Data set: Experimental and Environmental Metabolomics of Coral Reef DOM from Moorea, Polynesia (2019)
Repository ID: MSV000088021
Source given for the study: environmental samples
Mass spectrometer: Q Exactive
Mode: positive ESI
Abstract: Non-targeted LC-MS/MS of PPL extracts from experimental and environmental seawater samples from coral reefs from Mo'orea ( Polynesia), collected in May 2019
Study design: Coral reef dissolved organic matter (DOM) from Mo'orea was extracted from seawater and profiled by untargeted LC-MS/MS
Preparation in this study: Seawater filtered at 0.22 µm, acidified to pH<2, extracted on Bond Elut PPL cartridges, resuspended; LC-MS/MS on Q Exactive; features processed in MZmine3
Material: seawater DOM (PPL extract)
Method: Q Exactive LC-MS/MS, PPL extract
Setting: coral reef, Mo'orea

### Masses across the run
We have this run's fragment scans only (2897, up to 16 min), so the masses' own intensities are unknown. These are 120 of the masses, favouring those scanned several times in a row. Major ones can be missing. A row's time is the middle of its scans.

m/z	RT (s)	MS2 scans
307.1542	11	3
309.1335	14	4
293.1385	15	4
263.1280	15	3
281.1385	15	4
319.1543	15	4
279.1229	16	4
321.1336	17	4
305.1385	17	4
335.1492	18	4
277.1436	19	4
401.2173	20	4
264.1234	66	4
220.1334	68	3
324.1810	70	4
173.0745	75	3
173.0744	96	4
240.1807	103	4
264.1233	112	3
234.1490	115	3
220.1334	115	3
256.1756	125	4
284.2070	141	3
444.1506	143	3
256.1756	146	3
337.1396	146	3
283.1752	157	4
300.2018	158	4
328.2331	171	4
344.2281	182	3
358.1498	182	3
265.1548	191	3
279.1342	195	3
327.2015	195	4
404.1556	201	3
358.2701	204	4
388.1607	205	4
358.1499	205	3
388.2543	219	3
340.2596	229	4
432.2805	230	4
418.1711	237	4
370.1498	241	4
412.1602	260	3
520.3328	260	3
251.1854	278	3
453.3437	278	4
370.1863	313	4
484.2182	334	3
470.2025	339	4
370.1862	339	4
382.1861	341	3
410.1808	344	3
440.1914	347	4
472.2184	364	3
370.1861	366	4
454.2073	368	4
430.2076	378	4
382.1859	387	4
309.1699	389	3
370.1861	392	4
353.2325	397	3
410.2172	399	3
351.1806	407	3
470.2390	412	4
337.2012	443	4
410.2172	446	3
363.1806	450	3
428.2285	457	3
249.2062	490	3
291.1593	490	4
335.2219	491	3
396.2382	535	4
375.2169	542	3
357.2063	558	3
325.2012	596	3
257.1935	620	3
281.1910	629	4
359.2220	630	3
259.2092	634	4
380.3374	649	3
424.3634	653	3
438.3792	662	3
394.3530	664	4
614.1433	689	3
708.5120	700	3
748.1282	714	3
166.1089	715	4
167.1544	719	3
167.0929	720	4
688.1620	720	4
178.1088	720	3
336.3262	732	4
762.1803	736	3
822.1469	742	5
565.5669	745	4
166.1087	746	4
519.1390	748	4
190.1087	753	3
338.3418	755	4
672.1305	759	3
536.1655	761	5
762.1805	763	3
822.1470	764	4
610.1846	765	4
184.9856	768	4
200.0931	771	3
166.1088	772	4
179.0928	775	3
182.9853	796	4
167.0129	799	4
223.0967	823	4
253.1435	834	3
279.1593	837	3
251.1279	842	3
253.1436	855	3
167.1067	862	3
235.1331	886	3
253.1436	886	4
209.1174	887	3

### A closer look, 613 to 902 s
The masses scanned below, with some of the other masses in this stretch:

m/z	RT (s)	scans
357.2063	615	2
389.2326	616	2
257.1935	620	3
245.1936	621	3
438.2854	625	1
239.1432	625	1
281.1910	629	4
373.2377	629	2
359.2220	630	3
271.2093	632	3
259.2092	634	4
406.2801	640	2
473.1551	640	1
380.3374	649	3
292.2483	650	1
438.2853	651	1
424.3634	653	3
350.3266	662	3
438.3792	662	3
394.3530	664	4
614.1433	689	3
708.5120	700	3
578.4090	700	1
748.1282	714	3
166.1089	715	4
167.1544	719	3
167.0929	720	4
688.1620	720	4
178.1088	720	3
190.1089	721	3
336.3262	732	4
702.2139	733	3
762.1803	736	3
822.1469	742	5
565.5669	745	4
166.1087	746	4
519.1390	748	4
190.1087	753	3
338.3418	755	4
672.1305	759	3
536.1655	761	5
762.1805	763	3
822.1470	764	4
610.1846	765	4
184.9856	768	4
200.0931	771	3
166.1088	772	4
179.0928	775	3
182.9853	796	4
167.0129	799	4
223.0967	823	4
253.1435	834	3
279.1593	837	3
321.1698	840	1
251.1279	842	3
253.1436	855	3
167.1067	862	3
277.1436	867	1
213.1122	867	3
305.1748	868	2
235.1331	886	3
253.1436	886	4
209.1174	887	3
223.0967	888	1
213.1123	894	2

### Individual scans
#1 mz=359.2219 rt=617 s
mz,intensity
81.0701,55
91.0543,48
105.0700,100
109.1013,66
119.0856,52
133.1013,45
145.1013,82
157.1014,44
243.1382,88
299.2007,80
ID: Ion formula C22H31O4+; adduct and structure open.

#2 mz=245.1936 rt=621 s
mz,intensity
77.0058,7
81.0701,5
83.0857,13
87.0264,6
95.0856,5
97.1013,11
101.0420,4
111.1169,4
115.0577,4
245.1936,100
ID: Ion C14H29OS+, likely [M+H]+ of C14H28OS; structure open.

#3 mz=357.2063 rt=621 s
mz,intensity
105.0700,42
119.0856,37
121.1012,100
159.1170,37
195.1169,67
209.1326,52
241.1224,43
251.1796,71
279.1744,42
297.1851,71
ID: Ion formula C22H29O4+; adduct and structure open.

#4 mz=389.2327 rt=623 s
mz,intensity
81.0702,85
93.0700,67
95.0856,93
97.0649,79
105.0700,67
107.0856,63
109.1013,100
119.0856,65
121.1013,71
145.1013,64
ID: Ion formula C23H33O5+; adduct and structure open.

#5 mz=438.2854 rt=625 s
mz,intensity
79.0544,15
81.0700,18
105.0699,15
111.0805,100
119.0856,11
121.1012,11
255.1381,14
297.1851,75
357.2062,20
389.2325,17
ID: Ion C24H40NO6+, likely [M+NH4]+ of C24H36O6; structure open.

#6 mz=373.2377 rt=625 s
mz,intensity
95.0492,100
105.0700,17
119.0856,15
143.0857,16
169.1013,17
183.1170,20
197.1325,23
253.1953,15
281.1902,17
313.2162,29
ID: Ion formula C23H33O4+; adduct and structure open.

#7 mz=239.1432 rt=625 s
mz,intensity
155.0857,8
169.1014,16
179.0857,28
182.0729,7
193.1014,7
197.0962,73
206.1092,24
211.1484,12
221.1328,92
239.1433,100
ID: Ion formula C17H19O+; adduct and structure open.

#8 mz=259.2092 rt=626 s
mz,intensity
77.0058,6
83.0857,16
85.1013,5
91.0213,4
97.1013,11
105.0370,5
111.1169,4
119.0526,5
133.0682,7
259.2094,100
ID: Ion C15H31OS+, likely [M+H]+ of C15H30OS; structure open.

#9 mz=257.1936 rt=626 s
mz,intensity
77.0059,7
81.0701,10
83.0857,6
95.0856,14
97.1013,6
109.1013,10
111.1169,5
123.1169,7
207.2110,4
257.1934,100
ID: Ion formula C15H29OS+; adduct and structure open.

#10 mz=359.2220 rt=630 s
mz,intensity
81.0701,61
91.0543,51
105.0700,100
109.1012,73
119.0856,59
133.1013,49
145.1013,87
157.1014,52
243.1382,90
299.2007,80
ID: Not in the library, but it fragments like 9-hydroxy-1,4a-dimethyl-7-propan-2-yl-2,3,4,9,10,10a-hexahydrophenanthrene-1-carboxylic acid (CC(C)c1ccc2c(c1)C(O)CC1C(C)(C(=O)O)CCCC21C) offset by +42.0106 = +C2H2O. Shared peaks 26, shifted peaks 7. Formula C22H30O4, [M+H]+. Treat the relationship as a lead only.

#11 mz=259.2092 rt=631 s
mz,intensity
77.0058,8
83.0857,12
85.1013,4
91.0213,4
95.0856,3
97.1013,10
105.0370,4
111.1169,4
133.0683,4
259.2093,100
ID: Ion C15H31OS+, likely [M+H]+ of C15H30OS; structure open.

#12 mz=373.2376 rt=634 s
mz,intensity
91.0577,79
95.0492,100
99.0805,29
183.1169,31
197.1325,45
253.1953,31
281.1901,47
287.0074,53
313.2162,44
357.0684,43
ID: Ion formula C23H33O4+; adduct and structure open.

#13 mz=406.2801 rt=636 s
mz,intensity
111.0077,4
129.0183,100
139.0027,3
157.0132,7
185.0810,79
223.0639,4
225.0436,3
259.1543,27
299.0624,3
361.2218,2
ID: Ion C20H40NO7+, likely [M+NH4]+ of C20H36O7; structure open.
Structure candidates for C20H36O7 [M+NH4]+, most likely first:
  CCCCCCOC(=O)C(O)(CC(=O)OCCCC)CC(=O)OCCCC: 0.28
  CCCCCCOC(=O)CC(O)(CC(=O)OCCCC)C(=O)OCCCC (in silico): 0.15
  tributyl 2-ethoxypropane-1,2,3-tricarboxylate, CCCCOC(=O)CC(CC(=O)OCCCC)(OCC)C(=O)OCCCC: 0.04
  not listed: 0.53

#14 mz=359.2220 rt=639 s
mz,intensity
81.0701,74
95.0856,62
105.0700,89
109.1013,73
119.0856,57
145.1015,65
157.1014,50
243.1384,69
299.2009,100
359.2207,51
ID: Ion formula C22H31O4+; adduct and structure open.

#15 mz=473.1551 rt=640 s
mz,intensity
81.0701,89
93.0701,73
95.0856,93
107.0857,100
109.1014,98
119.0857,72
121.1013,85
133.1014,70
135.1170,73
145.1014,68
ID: Tentative formulas, best first: C23H25N2O9+, score 0.23. Small ions: 121.1013 C9H13+, 109.1014 C8H13+, 107.0857 C8H11+, 95.0856 C7H11+, 81.0701 C6H9+.

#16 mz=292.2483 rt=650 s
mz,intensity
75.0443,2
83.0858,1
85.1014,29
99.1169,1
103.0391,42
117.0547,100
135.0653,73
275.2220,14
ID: Ion C15H34NO4+, likely [M+NH4]+ of C15H30O4; structure open.
Structure candidates for C15H30O4 [M+NH4]+, most likely first:
  methyl 2-(2-decoxyethoxy)acetate, CCCCCCCCCCOCCOCC(=O)OC: 0.12
  not listed: 0.88

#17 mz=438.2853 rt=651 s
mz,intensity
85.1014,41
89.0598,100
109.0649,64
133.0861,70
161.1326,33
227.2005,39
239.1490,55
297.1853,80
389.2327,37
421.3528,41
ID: Ion C24H40NO6+, likely [M+NH4]+ of C24H36O6; structure open.

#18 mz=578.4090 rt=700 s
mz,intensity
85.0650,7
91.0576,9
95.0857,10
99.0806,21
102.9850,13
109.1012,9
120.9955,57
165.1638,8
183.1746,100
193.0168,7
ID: Ion C30H60NO7S+, likely [M+NH4]+ of C30H56O7S; structure open.

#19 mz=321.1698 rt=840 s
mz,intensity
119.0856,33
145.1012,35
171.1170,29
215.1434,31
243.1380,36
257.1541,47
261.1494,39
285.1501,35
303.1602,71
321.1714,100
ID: Ion C18H25O5+, likely [M+H]+ of C18H24O5; structure open.

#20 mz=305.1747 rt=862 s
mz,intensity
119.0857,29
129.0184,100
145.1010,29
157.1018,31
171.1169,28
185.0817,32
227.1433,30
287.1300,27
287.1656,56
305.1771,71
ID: Small ions: 171.1169 C13H15+, 157.1018 C12H13+, 129.0184 C5H5O4+, 119.0857 C9H11+.

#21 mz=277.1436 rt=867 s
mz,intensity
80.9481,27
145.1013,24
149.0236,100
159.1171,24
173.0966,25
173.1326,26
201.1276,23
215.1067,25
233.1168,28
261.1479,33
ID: Ion formula C16H21O4+; adduct and structure open.

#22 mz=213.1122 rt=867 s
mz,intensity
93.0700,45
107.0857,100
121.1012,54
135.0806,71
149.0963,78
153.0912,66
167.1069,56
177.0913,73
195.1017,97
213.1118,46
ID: Ion formula C11H17O4+; adduct and structure open.

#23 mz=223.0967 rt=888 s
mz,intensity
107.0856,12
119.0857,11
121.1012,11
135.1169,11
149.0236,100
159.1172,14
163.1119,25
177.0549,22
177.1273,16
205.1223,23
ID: Ion formula C12H15O4+; adduct and structure open.

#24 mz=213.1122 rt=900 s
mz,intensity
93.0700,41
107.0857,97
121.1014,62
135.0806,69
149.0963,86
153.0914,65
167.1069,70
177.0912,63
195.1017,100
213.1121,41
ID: Ion formula C11H17O4+; adduct and structure open.

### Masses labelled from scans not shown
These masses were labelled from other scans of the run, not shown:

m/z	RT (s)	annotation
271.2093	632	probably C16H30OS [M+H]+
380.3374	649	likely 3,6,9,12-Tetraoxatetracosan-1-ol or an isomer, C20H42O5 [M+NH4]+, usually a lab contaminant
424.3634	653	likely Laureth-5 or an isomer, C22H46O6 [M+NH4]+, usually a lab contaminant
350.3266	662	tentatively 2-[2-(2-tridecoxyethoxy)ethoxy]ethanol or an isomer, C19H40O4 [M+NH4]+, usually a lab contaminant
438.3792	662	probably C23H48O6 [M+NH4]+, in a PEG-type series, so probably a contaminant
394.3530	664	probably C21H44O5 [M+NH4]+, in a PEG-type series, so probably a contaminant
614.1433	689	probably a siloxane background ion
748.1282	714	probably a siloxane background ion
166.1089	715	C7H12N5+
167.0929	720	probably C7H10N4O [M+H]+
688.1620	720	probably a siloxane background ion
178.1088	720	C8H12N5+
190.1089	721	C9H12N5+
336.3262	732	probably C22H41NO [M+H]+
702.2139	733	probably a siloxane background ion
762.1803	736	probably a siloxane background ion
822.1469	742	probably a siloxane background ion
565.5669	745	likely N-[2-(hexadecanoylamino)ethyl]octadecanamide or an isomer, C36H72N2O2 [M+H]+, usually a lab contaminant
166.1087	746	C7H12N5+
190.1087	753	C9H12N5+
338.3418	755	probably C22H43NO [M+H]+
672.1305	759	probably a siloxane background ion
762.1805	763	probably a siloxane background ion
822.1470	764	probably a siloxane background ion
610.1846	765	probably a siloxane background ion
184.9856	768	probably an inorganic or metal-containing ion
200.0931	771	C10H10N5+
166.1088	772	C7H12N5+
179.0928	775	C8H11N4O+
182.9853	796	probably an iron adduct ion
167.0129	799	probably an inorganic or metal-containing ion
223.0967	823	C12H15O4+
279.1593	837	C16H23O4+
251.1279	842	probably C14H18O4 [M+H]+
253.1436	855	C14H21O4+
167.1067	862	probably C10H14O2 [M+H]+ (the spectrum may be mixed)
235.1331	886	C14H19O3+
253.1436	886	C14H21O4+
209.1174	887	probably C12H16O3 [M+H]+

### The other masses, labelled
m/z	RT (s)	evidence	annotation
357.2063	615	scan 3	C22H29O4+
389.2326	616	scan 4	C23H33O5+
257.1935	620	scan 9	C15H29OS+
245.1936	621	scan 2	probably C14H28OS [M+H]+
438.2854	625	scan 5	probably C24H36O6 [M+NH4]+
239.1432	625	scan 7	C17H19O+
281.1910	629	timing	probably [M+Na]+ of the molecule that gives 259.2092 (C15H30OS)
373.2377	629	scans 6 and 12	C23H33O4+
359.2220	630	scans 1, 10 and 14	probably C22H30O4 [M+H]+
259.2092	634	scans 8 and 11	probably C15H30OS [M+H]+
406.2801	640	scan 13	probably C20H36O7 [M+NH4]+
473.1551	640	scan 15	not assigned
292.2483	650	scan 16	probably C15H30O4 [M+NH4]+
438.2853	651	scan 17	probably C24H36O6 [M+NH4]+
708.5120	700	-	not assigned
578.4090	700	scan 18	probably C30H56O7S [M+NH4]+
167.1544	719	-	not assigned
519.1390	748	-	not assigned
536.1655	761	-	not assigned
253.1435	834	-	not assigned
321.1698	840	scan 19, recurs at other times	probably C18H24O5 [M+H]+ (perhaps background, or a peak's tail)
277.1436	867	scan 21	C16H21O4+
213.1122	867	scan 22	C11H17O4+
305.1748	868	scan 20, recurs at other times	not assigned (perhaps background, or a peak's tail)
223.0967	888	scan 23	C12H15O4+
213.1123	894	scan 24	C11H17O4+

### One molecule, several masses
- At 634 s, 2 masses probably come from one molecule, C15H30OS: 259.2092 [M+H]+ and 281.1910 [M+Na]+.